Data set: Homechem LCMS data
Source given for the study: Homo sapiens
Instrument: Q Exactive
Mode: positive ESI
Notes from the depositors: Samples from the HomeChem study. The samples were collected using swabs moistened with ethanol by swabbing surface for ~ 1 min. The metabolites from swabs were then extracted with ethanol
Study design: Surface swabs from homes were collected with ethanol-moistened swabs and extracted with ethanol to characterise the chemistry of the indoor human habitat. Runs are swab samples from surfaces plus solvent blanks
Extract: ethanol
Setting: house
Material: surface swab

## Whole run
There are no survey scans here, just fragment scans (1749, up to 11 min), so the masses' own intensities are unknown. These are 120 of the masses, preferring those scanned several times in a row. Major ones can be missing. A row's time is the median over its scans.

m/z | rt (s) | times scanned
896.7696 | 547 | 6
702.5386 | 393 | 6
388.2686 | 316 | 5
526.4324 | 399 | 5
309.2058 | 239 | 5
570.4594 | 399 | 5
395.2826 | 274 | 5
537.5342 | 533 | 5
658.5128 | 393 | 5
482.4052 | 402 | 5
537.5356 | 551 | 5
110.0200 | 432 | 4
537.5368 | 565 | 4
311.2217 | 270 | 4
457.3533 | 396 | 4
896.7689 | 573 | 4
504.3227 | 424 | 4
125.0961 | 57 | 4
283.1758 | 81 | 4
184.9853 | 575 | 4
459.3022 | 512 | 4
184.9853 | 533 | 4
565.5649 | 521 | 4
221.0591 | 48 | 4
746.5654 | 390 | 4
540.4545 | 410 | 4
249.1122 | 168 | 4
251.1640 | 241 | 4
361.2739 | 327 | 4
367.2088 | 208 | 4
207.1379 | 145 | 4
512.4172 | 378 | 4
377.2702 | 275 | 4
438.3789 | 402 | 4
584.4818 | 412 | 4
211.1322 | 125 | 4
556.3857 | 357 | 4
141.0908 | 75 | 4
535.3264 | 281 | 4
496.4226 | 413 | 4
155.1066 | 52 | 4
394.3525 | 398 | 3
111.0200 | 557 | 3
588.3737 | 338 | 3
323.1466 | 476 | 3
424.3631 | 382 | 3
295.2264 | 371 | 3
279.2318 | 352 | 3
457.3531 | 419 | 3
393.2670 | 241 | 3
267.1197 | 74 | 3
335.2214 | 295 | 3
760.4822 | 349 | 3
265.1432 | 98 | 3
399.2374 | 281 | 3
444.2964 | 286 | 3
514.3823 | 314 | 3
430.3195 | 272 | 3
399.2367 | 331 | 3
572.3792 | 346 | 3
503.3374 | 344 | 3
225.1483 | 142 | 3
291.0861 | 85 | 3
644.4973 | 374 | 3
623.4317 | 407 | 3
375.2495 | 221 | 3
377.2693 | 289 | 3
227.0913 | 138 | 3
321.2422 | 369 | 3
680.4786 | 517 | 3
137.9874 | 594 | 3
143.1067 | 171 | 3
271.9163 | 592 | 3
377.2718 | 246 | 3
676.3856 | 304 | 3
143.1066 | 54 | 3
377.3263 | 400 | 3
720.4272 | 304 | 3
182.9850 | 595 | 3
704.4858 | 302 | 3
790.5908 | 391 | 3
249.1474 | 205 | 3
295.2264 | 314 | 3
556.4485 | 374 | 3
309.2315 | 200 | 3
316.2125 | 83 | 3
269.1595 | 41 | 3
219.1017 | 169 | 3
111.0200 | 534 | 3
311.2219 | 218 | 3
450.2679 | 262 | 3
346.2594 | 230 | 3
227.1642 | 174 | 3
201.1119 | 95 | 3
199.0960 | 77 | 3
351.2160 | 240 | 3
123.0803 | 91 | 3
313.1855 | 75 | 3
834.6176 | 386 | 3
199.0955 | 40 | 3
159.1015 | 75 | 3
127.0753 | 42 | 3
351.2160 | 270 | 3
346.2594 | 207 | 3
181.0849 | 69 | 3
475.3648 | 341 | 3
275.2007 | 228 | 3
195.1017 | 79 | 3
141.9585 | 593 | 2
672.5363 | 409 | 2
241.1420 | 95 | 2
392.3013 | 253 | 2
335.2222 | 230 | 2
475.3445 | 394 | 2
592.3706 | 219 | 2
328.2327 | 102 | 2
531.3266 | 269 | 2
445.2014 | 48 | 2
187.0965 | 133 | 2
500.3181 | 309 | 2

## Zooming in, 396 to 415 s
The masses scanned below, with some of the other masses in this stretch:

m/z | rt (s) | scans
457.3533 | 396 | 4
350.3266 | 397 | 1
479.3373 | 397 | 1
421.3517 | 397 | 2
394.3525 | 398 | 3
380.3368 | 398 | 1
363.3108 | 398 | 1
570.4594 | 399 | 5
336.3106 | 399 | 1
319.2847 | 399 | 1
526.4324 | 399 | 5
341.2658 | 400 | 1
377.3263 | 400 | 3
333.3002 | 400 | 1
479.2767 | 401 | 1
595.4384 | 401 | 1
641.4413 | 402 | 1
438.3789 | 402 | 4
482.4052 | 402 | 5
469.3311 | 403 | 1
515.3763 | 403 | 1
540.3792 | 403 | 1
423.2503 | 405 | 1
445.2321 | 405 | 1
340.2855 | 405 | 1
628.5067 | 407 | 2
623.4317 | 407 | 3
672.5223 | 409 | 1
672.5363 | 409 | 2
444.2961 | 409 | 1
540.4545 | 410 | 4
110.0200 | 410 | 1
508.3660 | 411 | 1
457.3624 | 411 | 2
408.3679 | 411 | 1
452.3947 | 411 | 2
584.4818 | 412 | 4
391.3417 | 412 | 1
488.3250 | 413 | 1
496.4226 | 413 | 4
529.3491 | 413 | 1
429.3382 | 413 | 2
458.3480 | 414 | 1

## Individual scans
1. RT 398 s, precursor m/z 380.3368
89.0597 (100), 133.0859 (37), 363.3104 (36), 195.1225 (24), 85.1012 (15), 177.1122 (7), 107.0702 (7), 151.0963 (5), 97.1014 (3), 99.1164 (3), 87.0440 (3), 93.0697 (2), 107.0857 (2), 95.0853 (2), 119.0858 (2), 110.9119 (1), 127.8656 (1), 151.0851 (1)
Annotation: [M+NH4]+ of C20H42O5; probably 3,6,9,12-Tetraoxatetracosan-1-ol, CCCCCCCCCCCCOCCOCCOCCOCCO or a near isomer. (p = 0.82). Class: Organooxygen compounds.
Fragment ions: 85.1012 = C6H13+; 107.0702 = C4H11O3+; 151.0963 = C6H15O4+; 195.1225 = C8H19O5+; 363.3104 = C20H43O5+ (loss of NH3)

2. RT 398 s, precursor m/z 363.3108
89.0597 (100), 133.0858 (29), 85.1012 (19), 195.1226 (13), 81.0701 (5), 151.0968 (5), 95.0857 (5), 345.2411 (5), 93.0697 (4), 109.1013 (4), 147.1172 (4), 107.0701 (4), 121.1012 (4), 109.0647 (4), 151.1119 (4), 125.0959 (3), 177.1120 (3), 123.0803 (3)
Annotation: Elutes with scan 1, and together they fit one molecule, C20H42O5, as [M+NH4]+ there and [M+H]+ here. Tentatively 3,6,9,12-Tetraoxatetracosan-1-ol, CCCCCCCCCCCCOCCOCCOCCOCCO or a related isomer (C20H42O5, [M+H]+). (p = 0.57). Class: Organooxygen compounds.
Chance of each structure for C20H42O5 [M+H]+: 3,6,9,12-Tetraoxatetracosan-1-ol, CCCCCCCCCCCCOCCOCCOCCOCCO: 30%; 2-[2-[2-[2-(3-methylundecoxy)ethoxy]ethoxy]ethoxy]ethanol, CCCCCCCCC(C)CCOCCOCCOCCOCCO: 3%; not listed: 67%
Fragment ions: 81.0701 = C6H9+; 85.1012 = C6H13+; 93.0697 = C7H9+; 95.0857 = C7H11+; 109.1013 = C8H13+; 147.1172 = C11H15+; 151.0968 = C6H15O4+; 195.1226 = C8H19O5+

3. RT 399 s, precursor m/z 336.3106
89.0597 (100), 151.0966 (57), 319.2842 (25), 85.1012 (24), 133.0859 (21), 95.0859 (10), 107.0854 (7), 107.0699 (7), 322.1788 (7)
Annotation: [M+NH4]+ of C18H38O4; probably Triethylene Glycol Monododecyl Ether, CCCCCCCCCCCCOCCOCCOCCO or a near isomer. (p = 0.72).
Fragment ions: 85.1012 = C6H13+; 95.0859 = C7H11+; 107.0699 = C4H11O3+; 107.0854 = C8H11+; 151.0966 = C6H15O4+; 319.2842 = C18H39O4+ (loss of NH3)

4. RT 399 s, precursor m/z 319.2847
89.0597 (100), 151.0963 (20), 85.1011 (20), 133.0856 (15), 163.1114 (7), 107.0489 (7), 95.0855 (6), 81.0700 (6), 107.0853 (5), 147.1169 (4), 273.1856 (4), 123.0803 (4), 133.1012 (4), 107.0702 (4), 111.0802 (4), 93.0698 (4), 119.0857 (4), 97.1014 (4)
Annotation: Elutes with scan 3, and the two masses fit one molecule, C18H38O4, as [M+NH4]+ there and [M+H]+ here. [M+H]+ of C18H38O4; probably Triethylene Glycol Monododecyl Ether, CCCCCCCCCCCCOCCOCCOCCO or a near isomer. (p = 0.85). Class: Organooxygen compounds.
Chance of each structure for C18H38O4 [M+H]+: Triethylene Glycol Monododecyl Ether, CCCCCCCCCCCCOCCOCCOCCO: 44%; not listed: 56%
Fragment ions: 81.0700 = C6H9+; 85.1011 = C6H13+; 95.0855 = C7H11+; 107.0853 = C8H11+; 123.0803 = C8H11O+; 133.1012 = C10H13+; 147.1169 = C11H15+; 151.0963 = C6H15O4+

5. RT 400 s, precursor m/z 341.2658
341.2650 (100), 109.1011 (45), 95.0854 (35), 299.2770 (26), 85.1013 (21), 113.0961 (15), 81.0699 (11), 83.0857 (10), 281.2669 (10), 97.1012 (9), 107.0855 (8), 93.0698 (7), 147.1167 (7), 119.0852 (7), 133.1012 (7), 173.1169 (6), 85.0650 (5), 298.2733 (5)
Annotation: Comes out with scan 3, and together they fit one molecule, C18H38O4, as [M+NH4]+ there and [M+Na]+ here. [M+Na]+ of C18H38O4; probably Triethylene Glycol Monododecyl Ether, CCCCCCCCCCCCOCCOCCOCCO or a near isomer. Another ion of the same compound would help confirm this. (p = 0.74).
Fragment ions: 81.0699 = C6H9+; 83.0857 = C6H11+; 85.0650 = C5H9O+; 85.1013 = C6H13+; 93.0698 = C7H9+; 95.0854 = C7H11+; 97.1012 = C7H13+; 107.0855 = C8H11+; 109.1011 = C8H13+; 113.0961 = C7H13O+; 119.0852 = C9H11+; 133.1012 = C10H13+; 147.1167 = C11H15+; 173.1169 = C9H17O3+; 341.2650 = C18H38NaO4+ (precursor)

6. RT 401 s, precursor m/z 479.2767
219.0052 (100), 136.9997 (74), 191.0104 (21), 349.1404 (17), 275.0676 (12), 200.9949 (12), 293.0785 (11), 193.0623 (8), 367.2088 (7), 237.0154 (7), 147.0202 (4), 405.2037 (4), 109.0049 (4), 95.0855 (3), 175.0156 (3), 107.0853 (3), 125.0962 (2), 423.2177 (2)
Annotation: Candidate ion formulas, none certain: C23H44O8P+, score 0.52. The first would be C23H43O8P as [M+H]+. If C23H44O8P+: fragments: 349.1404 C15H26O7P+, 293.0785 C11H18O7P+, 237.0154 C7H10O7P+, 219.0052 C7H8O6P+, 200.9949 C7H6O5P+, 193.0623 C7H14O4P+, 191.0104 C6H8O5P+, 136.9997 C3H6O4P+. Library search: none.

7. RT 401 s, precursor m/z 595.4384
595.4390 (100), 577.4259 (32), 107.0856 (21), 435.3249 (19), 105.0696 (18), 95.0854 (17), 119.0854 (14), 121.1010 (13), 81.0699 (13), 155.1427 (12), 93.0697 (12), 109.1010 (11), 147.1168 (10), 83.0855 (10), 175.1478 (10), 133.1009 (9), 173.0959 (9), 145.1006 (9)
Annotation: Tentative composition C38H59O5+. This scan alone may not settle the call. (p = 0.66).
Fragment ions: 81.0699 = C6H9+; 83.0855 = C6H11+; 93.0697 = C7H9+; 95.0854 = C7H11+; 105.0696 = C8H9+; 107.0856 = C8H11+; 109.1010 = C8H13+; 119.0854 = C9H11+; 121.1010 = C9H13+; 133.1009 = C10H13+; 145.1006 = C11H13+; 147.1168 = C11H15+; 155.1427 = C10H19O+; 173.0959 = C12H13O+; 175.1478 = C13H19+; 435.3249 = C30H43O2+; 577.4259 = C38H57O4+ (loss of H2O); 595.4390 = C38H59O5+ (precursor)

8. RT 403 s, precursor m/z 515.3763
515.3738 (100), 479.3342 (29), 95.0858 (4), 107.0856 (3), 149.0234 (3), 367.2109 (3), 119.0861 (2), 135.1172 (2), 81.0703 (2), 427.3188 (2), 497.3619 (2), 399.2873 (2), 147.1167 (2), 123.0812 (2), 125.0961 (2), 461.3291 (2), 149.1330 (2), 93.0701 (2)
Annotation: Tentative composition C32H51O5+. This scan alone may not settle the call.

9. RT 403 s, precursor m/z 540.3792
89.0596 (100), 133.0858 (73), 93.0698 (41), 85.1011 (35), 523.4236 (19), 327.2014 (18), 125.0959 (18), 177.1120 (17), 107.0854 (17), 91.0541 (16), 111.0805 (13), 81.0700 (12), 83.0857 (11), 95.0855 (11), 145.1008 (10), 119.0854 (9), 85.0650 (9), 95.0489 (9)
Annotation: Small ions: 145.1008 C11H13+, 119.0854 C9H11+, 107.0854 C8H11+, 95.0855 C7H11+, 93.0698 C7H9+, 91.0541 C7H7+, 89.0596 C4H9O2+, 85.1011 C6H13+, 85.0650 C5H9O+, 83.0857 C6H11+, 81.0700 C6H9+. Formula: undetermined. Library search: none.

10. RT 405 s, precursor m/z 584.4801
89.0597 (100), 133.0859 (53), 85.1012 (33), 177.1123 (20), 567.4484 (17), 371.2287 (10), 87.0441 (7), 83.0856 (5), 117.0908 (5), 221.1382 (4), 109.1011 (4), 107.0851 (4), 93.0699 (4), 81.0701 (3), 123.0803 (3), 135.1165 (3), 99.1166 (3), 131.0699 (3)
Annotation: Small ions: 89.0597 C4H9O2+, 87.0441 C4H7O2+, 85.1012 C6H13+, 83.0856 C6H11+. Formula: undetermined. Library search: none.

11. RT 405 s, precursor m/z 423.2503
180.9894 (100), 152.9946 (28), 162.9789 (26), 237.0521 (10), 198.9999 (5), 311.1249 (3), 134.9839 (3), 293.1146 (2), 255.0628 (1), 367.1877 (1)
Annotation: Tentatively dibutyl 2-dibutoxyphosphorylbutanedioate, CCCCOC(=O)CC(C(=O)OCCCC)P(=O)(OCCCC)OCCCC (C20H39O7P, [M+H]+). (p = 0.63). Class: Organic phosphonic acids and derivatives.
Chance of each structure for C20H39O7P [M+H]+: dibutyl 2-dibutoxyphosphorylbutanedioate, CCCCOC(=O)CC(C(=O)OCCCC)P(=O)(OCCCC)OCCCC: 63%; not listed: 37%
Fragment ions: 152.9946 = C3H6O5P+; 162.9789 = C4H4O5P+; 180.9894 = C4H6O6P+; 198.9999 = C4H8O7P+; 237.0521 = C8H14O6P+

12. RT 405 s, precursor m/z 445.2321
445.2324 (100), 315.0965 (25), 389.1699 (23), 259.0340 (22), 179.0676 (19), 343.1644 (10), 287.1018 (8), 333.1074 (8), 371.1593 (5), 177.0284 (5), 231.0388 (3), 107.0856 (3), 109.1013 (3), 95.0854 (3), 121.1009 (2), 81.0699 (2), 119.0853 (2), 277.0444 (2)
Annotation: Elutes with scan 11, and together they fit one molecule, C20H39O7P, as [M+H]+ there and [M+Na]+ here. Tentatively dibutyl 2-dibutoxyphosphorylbutanedioate, CCCCOC(=O)CC(C(=O)OCCCC)P(=O)(OCCCC)OCCCC (C20H39O7P, [M+Na]+). (p = 0.53). Class: Organic phosphonic acids and derivatives.
Chance of each structure for C20H39O7P [M+Na]+: dibutyl 2-dibutoxyphosphorylbutanedioate, CCCCOC(=O)CC(C(=O)OCCCC)P(=O)(OCCCC)OCCCC: 53%; CC(C)COC(=O)CC(C(=O)OCC(C)C)P(=O)(OCC(C)C)OCC(C)C (in silico): 6%; not listed: 41%
Fragment ions: 81.0699 = C6H9+; 95.0854 = C7H11+; 107.0856 = C8H11+; 109.1013 = C8H13+; 119.0853 = C9H11+; 121.1009 = C9H13+; 177.0284 = C4H11NaO4P+; 179.0676 = C8H12NaO3+; 231.0388 = C7H13NaO5P+; 259.0340 = C8H13NaO6P+; 277.0444 = C8H15NaO7P+; 287.1018 = C11H21NaO5P+; 315.0965 = C12H21NaO6P+; 333.1074 = C12H23NaO7P+; 343.1644 = C15H29NaO5P+; 371.1593 = C16H29NaO6P+ (loss of C4H10O); 389.1699 = C16H31NaO7P+ (loss of C4H8); 445.2324 = C20H39NaO7P+ (precursor)

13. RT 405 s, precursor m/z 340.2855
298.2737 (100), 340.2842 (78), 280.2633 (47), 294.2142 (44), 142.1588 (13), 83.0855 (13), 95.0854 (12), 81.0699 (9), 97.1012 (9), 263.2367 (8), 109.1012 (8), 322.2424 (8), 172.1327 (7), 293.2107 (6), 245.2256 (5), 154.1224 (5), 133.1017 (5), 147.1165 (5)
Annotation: Tentative composition C20H38NO3+. (p = 0.79).
Fragment ions: 81.0699 = C6H9+; 83.0855 = C6H11+; 95.0854 = C7H11+; 97.1012 = C7H13+; 109.1012 = C8H13+; 133.1017 = C10H13+; 142.1588 = C9H20N+; 147.1165 = C11H15+; 154.1224 = C9H16NO+; 172.1327 = C9H18NO2+; 245.2256 = C18H29+; 263.2367 = C18H31O+ (loss of C2H7NO2); 280.2633 = C18H34NO+ (loss of C2H4O2); 298.2737 = C18H36NO2+ (loss of C2H2O); 340.2842 = C20H38NO3+ (precursor)

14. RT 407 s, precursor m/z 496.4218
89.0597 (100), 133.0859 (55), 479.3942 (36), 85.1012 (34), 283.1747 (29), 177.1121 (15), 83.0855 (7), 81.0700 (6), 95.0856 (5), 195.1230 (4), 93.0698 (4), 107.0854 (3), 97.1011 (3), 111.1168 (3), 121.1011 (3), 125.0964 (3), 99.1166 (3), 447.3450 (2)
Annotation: Likely formula C26H54O7 ([M+NH4]+, ion C26H58NO7+). This scan alone may not settle the call. (p = 0.91).
Chance of each structure for C26H54O7 [M+NH4]+: 3,6,9,12,15,18-Hexaoxadotriacontan-1-ol, CCCCCCCCCCCCCCOCCOCCOCCOCCOCCOCCO: 37%; not listed: 63%
Fragment ions: 81.0700 = C6H9+; 83.0855 = C6H11+; 85.1012 = C6H13+; 93.0698 = C7H9+; 95.0856 = C7H11+; 195.1230 = C8H19O5+; 283.1747 = C12H27O7+; 479.3942 = C26H55O7+ (loss of NH3)

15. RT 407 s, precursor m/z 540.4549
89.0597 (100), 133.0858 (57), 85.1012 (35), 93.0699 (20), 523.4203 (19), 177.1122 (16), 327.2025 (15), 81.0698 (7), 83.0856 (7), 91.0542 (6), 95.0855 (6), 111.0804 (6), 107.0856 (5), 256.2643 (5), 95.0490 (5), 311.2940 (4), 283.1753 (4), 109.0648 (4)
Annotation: Small ions: 107.0856 C8H11+, 95.0855 C7H11+, 93.0699 C7H9+, 91.0542 C7H7+, 89.0597 C4H9O2+, 85.1012 C6H13+, 83.0856 C6H11+, 81.0698 C6H9+. Formula: undetermined. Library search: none.

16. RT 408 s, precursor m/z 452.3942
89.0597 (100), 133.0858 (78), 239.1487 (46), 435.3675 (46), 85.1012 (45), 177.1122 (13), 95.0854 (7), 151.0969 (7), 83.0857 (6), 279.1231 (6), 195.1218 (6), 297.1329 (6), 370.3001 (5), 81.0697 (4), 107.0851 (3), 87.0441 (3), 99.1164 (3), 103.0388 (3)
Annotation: Tentatively CCCCCCCCCCCCCCOCCOCCOCCOCCOCCO or a related isomer (C24H50O6, [M+NH4]+). (p = 0.53). Class: Organooxygen compounds.
Fragment ions: 81.0697 = C6H9+; 83.0857 = C6H11+; 85.1012 = C6H13+; 95.0854 = C7H11+; 151.0969 = C6H15O4+; 195.1218 = C8H19O5+; 239.1487 = C10H23O6+; 435.3675 = C24H51O6+ (loss of NH3)

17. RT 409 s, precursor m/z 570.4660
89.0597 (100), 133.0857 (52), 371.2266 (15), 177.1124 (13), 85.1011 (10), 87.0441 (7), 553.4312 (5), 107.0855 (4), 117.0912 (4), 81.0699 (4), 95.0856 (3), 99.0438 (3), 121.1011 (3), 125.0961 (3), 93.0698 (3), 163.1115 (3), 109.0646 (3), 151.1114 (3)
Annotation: Small ions: 89.0597 C4H9O2+, 87.0441 C4H7O2+, 85.1011 C6H13+. Formula: undetermined. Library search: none.

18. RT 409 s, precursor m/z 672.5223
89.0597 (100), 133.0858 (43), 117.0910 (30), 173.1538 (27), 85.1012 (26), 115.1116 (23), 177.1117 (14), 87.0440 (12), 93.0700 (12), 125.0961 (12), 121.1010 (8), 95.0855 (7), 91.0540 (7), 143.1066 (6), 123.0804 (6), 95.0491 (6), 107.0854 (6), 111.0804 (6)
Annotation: Likely formula C34H70O11 ([M+NH4]+, ion C34H74NO11+). (p = 0.80). Class: Organooxygen compounds. This scan alone may not settle the call.
Fragment ions: 85.1012 = C6H13+; 87.0440 = C4H7O2+; 89.0597 = C4H9O2+; 91.0540 = C7H7+; 93.0700 = C7H9+; 95.0491 = C6H7O+; 95.0855 = C7H11+; 107.0854 = C8H11+; 111.0804 = C7H11O+; 115.1116 = C7H15O+; 117.0910 = C6H13O2+; 121.1010 = C9H13+; 123.0804 = C8H11O+; 133.0858 = C6H13O3+; 143.1066 = C8H15O2+; 173.1538 = C10H21O2+; 177.1117 = C8H17O4+

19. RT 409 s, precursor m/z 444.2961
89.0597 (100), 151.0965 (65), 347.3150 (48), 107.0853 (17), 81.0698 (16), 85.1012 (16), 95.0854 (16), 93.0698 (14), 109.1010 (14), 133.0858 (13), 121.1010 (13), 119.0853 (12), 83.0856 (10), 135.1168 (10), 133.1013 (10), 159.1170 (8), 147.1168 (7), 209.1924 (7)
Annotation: Tentative composition C20H46NO7S+. This scan alone may not settle the call. (p = 0.73).
Chance of each structure for C20H42O7S [M+NH4]+: 2-[2-(2-tetradecoxyethoxy)ethoxy]ethyl hydrogen sulfate, CCCCCCCCCCCCCCOCCOCCOCCOS(=O)(=O)O: 44%; not listed: 56%
Fragment ions: 81.0698 = C6H9+; 83.0856 = C6H11+; 85.1012 = C6H13+; 89.0597 = C4H9O2+; 93.0698 = C7H9+; 95.0854 = C7H11+; 107.0853 = C8H11+; 109.1010 = C8H13+; 119.0853 = C9H11+; 121.1010 = C9H13+; 133.0858 = C6H13O3+; 133.1013 = C10H13+; 135.1168 = C10H15+; 147.1168 = C11H15+; 151.0965 = C6H15O4+; 159.1170 = C12H15+; 347.3150 = C20H43O4+ (loss of H3NO3S)

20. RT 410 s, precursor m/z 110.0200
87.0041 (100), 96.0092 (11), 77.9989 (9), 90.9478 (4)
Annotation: Reads as inorganic or metal-containing ion. (p = 0.92)

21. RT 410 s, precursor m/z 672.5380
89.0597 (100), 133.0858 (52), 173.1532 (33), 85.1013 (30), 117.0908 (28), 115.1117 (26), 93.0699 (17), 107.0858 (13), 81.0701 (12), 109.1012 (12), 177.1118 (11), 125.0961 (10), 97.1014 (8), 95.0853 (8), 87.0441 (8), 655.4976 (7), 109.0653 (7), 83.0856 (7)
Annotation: Small ions: 109.1012 C8H13+, 109.0653 C7H9O+, 107.0858 C8H11+, 97.1014 C7H13+, 95.0853 C7H11+, 93.0699 C7H9+, 89.0597 C4H9O2+, 87.0441 C4H7O2+, 85.1013 C6H13+, 83.0856 C6H11+, 81.0701 C6H9+. Candidate ion formulas, none certain: C38H74NO8+, score 0.37. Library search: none.

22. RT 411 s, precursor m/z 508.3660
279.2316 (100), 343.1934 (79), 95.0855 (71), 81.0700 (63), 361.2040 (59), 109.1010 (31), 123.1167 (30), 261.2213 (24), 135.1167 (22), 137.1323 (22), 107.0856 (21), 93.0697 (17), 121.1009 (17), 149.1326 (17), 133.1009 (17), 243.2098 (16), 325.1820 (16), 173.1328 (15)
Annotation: Likely formula C26H50O6S ([M+NH4]+, ion C26H54NO6S+). (p = 0.81).
Fragment ions: 81.0700 = C6H9+; 93.0697 = C7H9+; 95.0855 = C7H11+; 107.0856 = C8H11+; 109.1010 = C8H13+; 121.1009 = C9H13+; 123.1167 = C9H15+; 133.1009 = C10H13+; 135.1167 = C10H15+; 137.1323 = C10H17+; 149.1326 = C11H17+; 173.1328 = C13H17+; 243.2098 = C18H27+; 261.2213 = C18H29O+; 279.2316 = C18H31O2+

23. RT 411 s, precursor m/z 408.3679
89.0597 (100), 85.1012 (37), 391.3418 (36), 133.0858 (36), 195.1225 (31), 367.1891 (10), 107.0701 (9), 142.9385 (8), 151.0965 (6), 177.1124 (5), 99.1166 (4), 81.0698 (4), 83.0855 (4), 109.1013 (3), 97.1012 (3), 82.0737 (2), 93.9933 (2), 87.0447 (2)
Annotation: Tentatively 2-[2-[2-(2-tetradecoxyethoxy)ethoxy]ethoxy]ethanol, CCCCCCCCCCCCCCOCCOCCOCCOCCO or a related isomer (C22H46O5, [M+NH4]+). (p = 0.68).
Fragment ions: 81.0698 = C6H9+; 85.1012 = C6H13+; 99.1166 = C7H15+; 107.0701 = C4H11O3+; 151.0965 = C6H15O4+; 195.1225 = C8H19O5+; 391.3418 = C22H47O5+ (loss of NH3)

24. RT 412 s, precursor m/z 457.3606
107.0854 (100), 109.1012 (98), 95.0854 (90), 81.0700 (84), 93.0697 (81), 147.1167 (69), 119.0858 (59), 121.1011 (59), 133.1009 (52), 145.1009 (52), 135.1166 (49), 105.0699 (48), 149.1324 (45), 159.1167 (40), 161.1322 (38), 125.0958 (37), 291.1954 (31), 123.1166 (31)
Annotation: Small ions: 161.1322 C12H17+, 159.1167 C12H15+, 149.1324 C11H17+, 147.1167 C11H15+, 145.1009 C11H13+, 135.1166 C10H15+, 133.1009 C10H13+, 123.1166 C9H15+, 121.1011 C9H13+, 119.0858 C9H11+, 109.1012 C8H13+, 107.0854 C8H11+, 105.0699 C8H9+, 95.0854 C7H11+, 93.0697 C7H9+, 81.0700 C6H9+. Formula: undetermined. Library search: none.

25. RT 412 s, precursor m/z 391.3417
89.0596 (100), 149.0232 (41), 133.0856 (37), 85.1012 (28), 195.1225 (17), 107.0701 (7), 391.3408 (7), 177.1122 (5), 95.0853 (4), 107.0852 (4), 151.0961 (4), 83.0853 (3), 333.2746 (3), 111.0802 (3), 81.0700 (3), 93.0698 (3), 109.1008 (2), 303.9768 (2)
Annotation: Appears at about the same time as scan 23, and the two masses fit one molecule, C22H46O5, as [M+NH4]+ there and [M+H]+ here. Tentatively 2-[2-[2-(2-tetradecoxyethoxy)ethoxy]ethoxy]ethanol, CCCCCCCCCCCCCCOCCOCCOCCOCCO or a related isomer (C22H46O5, [M+H]+). (p = 0.70). Class: Organooxygen compounds.
Fragment ions: 85.1012 = C6H13+; 107.0701 = C4H11O3+; 195.1225 = C8H19O5+; 391.3408 = C22H47O5+ (precursor)

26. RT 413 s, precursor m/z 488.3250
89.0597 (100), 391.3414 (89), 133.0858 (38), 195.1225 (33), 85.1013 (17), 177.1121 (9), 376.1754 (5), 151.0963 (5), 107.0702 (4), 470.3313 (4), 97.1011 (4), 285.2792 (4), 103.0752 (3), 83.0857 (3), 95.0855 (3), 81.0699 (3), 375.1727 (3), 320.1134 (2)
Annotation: [M+NH4]+ of C22H46O8S; probably CCCCCCCCCCCCCCOCCOCCOCCOCCOS(=O)(=O)O or a near isomer. (p = 0.74). Class: Organic sulfuric acids and derivatives.
Fragment ions: 85.1013 = C6H13+; 89.0597 = C4H9O2+; 107.0702 = C4H11O3+; 133.0858 = C6H13O3+; 151.0963 = C6H15O4+; 177.1121 = C8H17O4+; 195.1225 = C8H19O5+; 391.3414 = C22H47O5+ (loss of H3NO3S)

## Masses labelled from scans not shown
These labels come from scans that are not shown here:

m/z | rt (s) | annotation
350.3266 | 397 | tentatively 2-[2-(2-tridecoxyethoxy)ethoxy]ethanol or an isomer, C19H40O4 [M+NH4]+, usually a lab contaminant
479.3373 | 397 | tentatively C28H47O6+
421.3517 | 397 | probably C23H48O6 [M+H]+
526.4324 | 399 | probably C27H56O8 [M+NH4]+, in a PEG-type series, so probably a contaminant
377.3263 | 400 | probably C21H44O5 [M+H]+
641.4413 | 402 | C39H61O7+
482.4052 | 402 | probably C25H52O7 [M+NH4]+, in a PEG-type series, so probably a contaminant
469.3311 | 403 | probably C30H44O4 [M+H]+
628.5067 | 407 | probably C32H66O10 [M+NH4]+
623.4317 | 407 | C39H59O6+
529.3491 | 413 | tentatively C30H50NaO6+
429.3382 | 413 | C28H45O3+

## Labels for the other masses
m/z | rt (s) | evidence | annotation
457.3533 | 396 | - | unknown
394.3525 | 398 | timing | probably [M+NH4]+ of the molecule that gives 377.3263 (C21H44O5)
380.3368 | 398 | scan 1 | likely 3,6,9,12-Tetraoxatetracosan-1-ol or an isomer, C20H42O5 [M+NH4]+, usually a lab contaminant
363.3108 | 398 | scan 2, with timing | probably [M+H]+ of the molecule that gives 380.3368 (likely 3,6,9,12-Tetraoxatetracosan-1-ol or an isomer), usually a lab contaminant
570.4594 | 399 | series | likely an ethoxylated polymer, one of a series with steps of C2H4O
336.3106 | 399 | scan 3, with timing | probably [M+NH4]+ of the molecule that gives 319.2847 (likely Triethylene Glycol Monododecyl Ether or an isomer), usually a lab contaminant
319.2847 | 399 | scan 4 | likely Triethylene Glycol Monododecyl Ether or an isomer, C18H38O4 [M+H]+, usually a lab contaminant
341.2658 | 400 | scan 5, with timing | probably [M+Na]+ of the molecule that gives 319.2847 (likely Triethylene Glycol Monododecyl Ether or an isomer), usually a lab contaminant
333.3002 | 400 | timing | probably [M+H]+ of the molecule that gives 350.3266 (tentatively 2-[2-(2-tridecoxyethoxy)ethoxy]ethanol or an isomer), usually a lab contaminant
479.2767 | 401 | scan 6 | unknown
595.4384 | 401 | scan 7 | tentatively C38H59O5+
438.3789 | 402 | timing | probably [M+NH4]+ of the molecule that gives 421.3517 (C23H48O6)
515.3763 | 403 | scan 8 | tentatively C32H51O5+
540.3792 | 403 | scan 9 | unknown
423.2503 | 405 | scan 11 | tentatively dibutyl 2-dibutoxyphosphorylbutanedioate, C20H39O7P [M+H]+, usually a lab contaminant
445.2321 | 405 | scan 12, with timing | probably [M+Na]+ of the molecule that gives 423.2503 (tentatively dibutyl 2-dibutoxyphosphorylbutanedioate), usually a lab contaminant
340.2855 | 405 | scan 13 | tentatively C20H38NO3+
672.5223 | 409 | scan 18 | probably C34H70O11 [M+NH4]+
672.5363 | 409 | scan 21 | unknown
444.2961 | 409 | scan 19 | tentatively C20H46NO7S+, in a PEG-type series, so probably a contaminant
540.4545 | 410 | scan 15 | unknown
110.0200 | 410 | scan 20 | probably an inorganic or metal-containing ion
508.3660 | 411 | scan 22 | probably C26H50O6S [M+NH4]+
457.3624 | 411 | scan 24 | unknown
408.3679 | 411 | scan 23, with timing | probably [M+NH4]+ of the molecule that gives 391.3417 (C22H46O5), usually a lab contaminant
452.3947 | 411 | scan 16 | tentatively CCCCCCCCCCCCCCOCCOCCOCCOCCOCCO or an isomer, C24H50O6 [M+NH4]+, usually a lab contaminant
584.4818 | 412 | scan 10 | unknown
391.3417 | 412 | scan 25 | tentatively 2-[2-[2-(2-tetradecoxyethoxy)ethoxy]ethoxy]ethanol or an isomer, C22H46O5 [M+H]+, usually a lab contaminant
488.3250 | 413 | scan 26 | likely CCCCCCCCCCCCCCOCCOCCOCCOCCOS(=O)(=O)O or an isomer, C22H46O8S [M+NH4]+, usually a lab contaminant
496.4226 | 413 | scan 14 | probably C26H54O7 [M+NH4]+
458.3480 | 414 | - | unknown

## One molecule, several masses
- At 397 s, 2 masses probably come from one molecule, tentatively 2-[2-(2-tridecoxyethoxy)ethoxy]ethanol or an isomer (C19H40O4), usually a lab contaminant: 350.3266 [M+NH4]+ and 333.3002 [M+H]+.
- At 397 s, 2 masses probably come from one molecule, C23H48O6: 421.3517 [M+H]+ and 438.3789 [M+NH4]+.
- At 398 s, 2 masses probably come from one molecule, likely 3,6,9,12-Tetraoxatetracosan-1-ol or an isomer (C20H42O5), usually a lab contaminant: 380.3368 [M+NH4]+ and 363.3108 [M+H]+.
- At 399 s, 3 masses probably come from one molecule, likely Triethylene Glycol Monododecyl Ether or an isomer (C18H38O4), usually a lab contaminant: 319.2847 [M+H]+, 341.2658 [M+Na]+ and 336.3106 [M+NH4]+.
- At 400 s, 2 masses probably come from one molecule, C21H44O5: 377.3263 [M+H]+ and 394.3525 [M+NH4]+.
- At 405 s, 2 masses probably come from one molecule, tentatively dibutyl 2-dibutoxyphosphorylbutanedioate (C20H39O7P), usually a lab contaminant: 423.2503 [M+H]+ and 445.2321 [M+Na]+.
- At 412 s, 2 masses probably come from one molecule, tentatively 2-[2-[2-(2-tetradecoxyethoxy)ethoxy]ethoxy]ethanol or an isomer (C22H46O5), usually a lab contaminant: 391.3417 [M+H]+ and 408.3679 [M+NH4]+.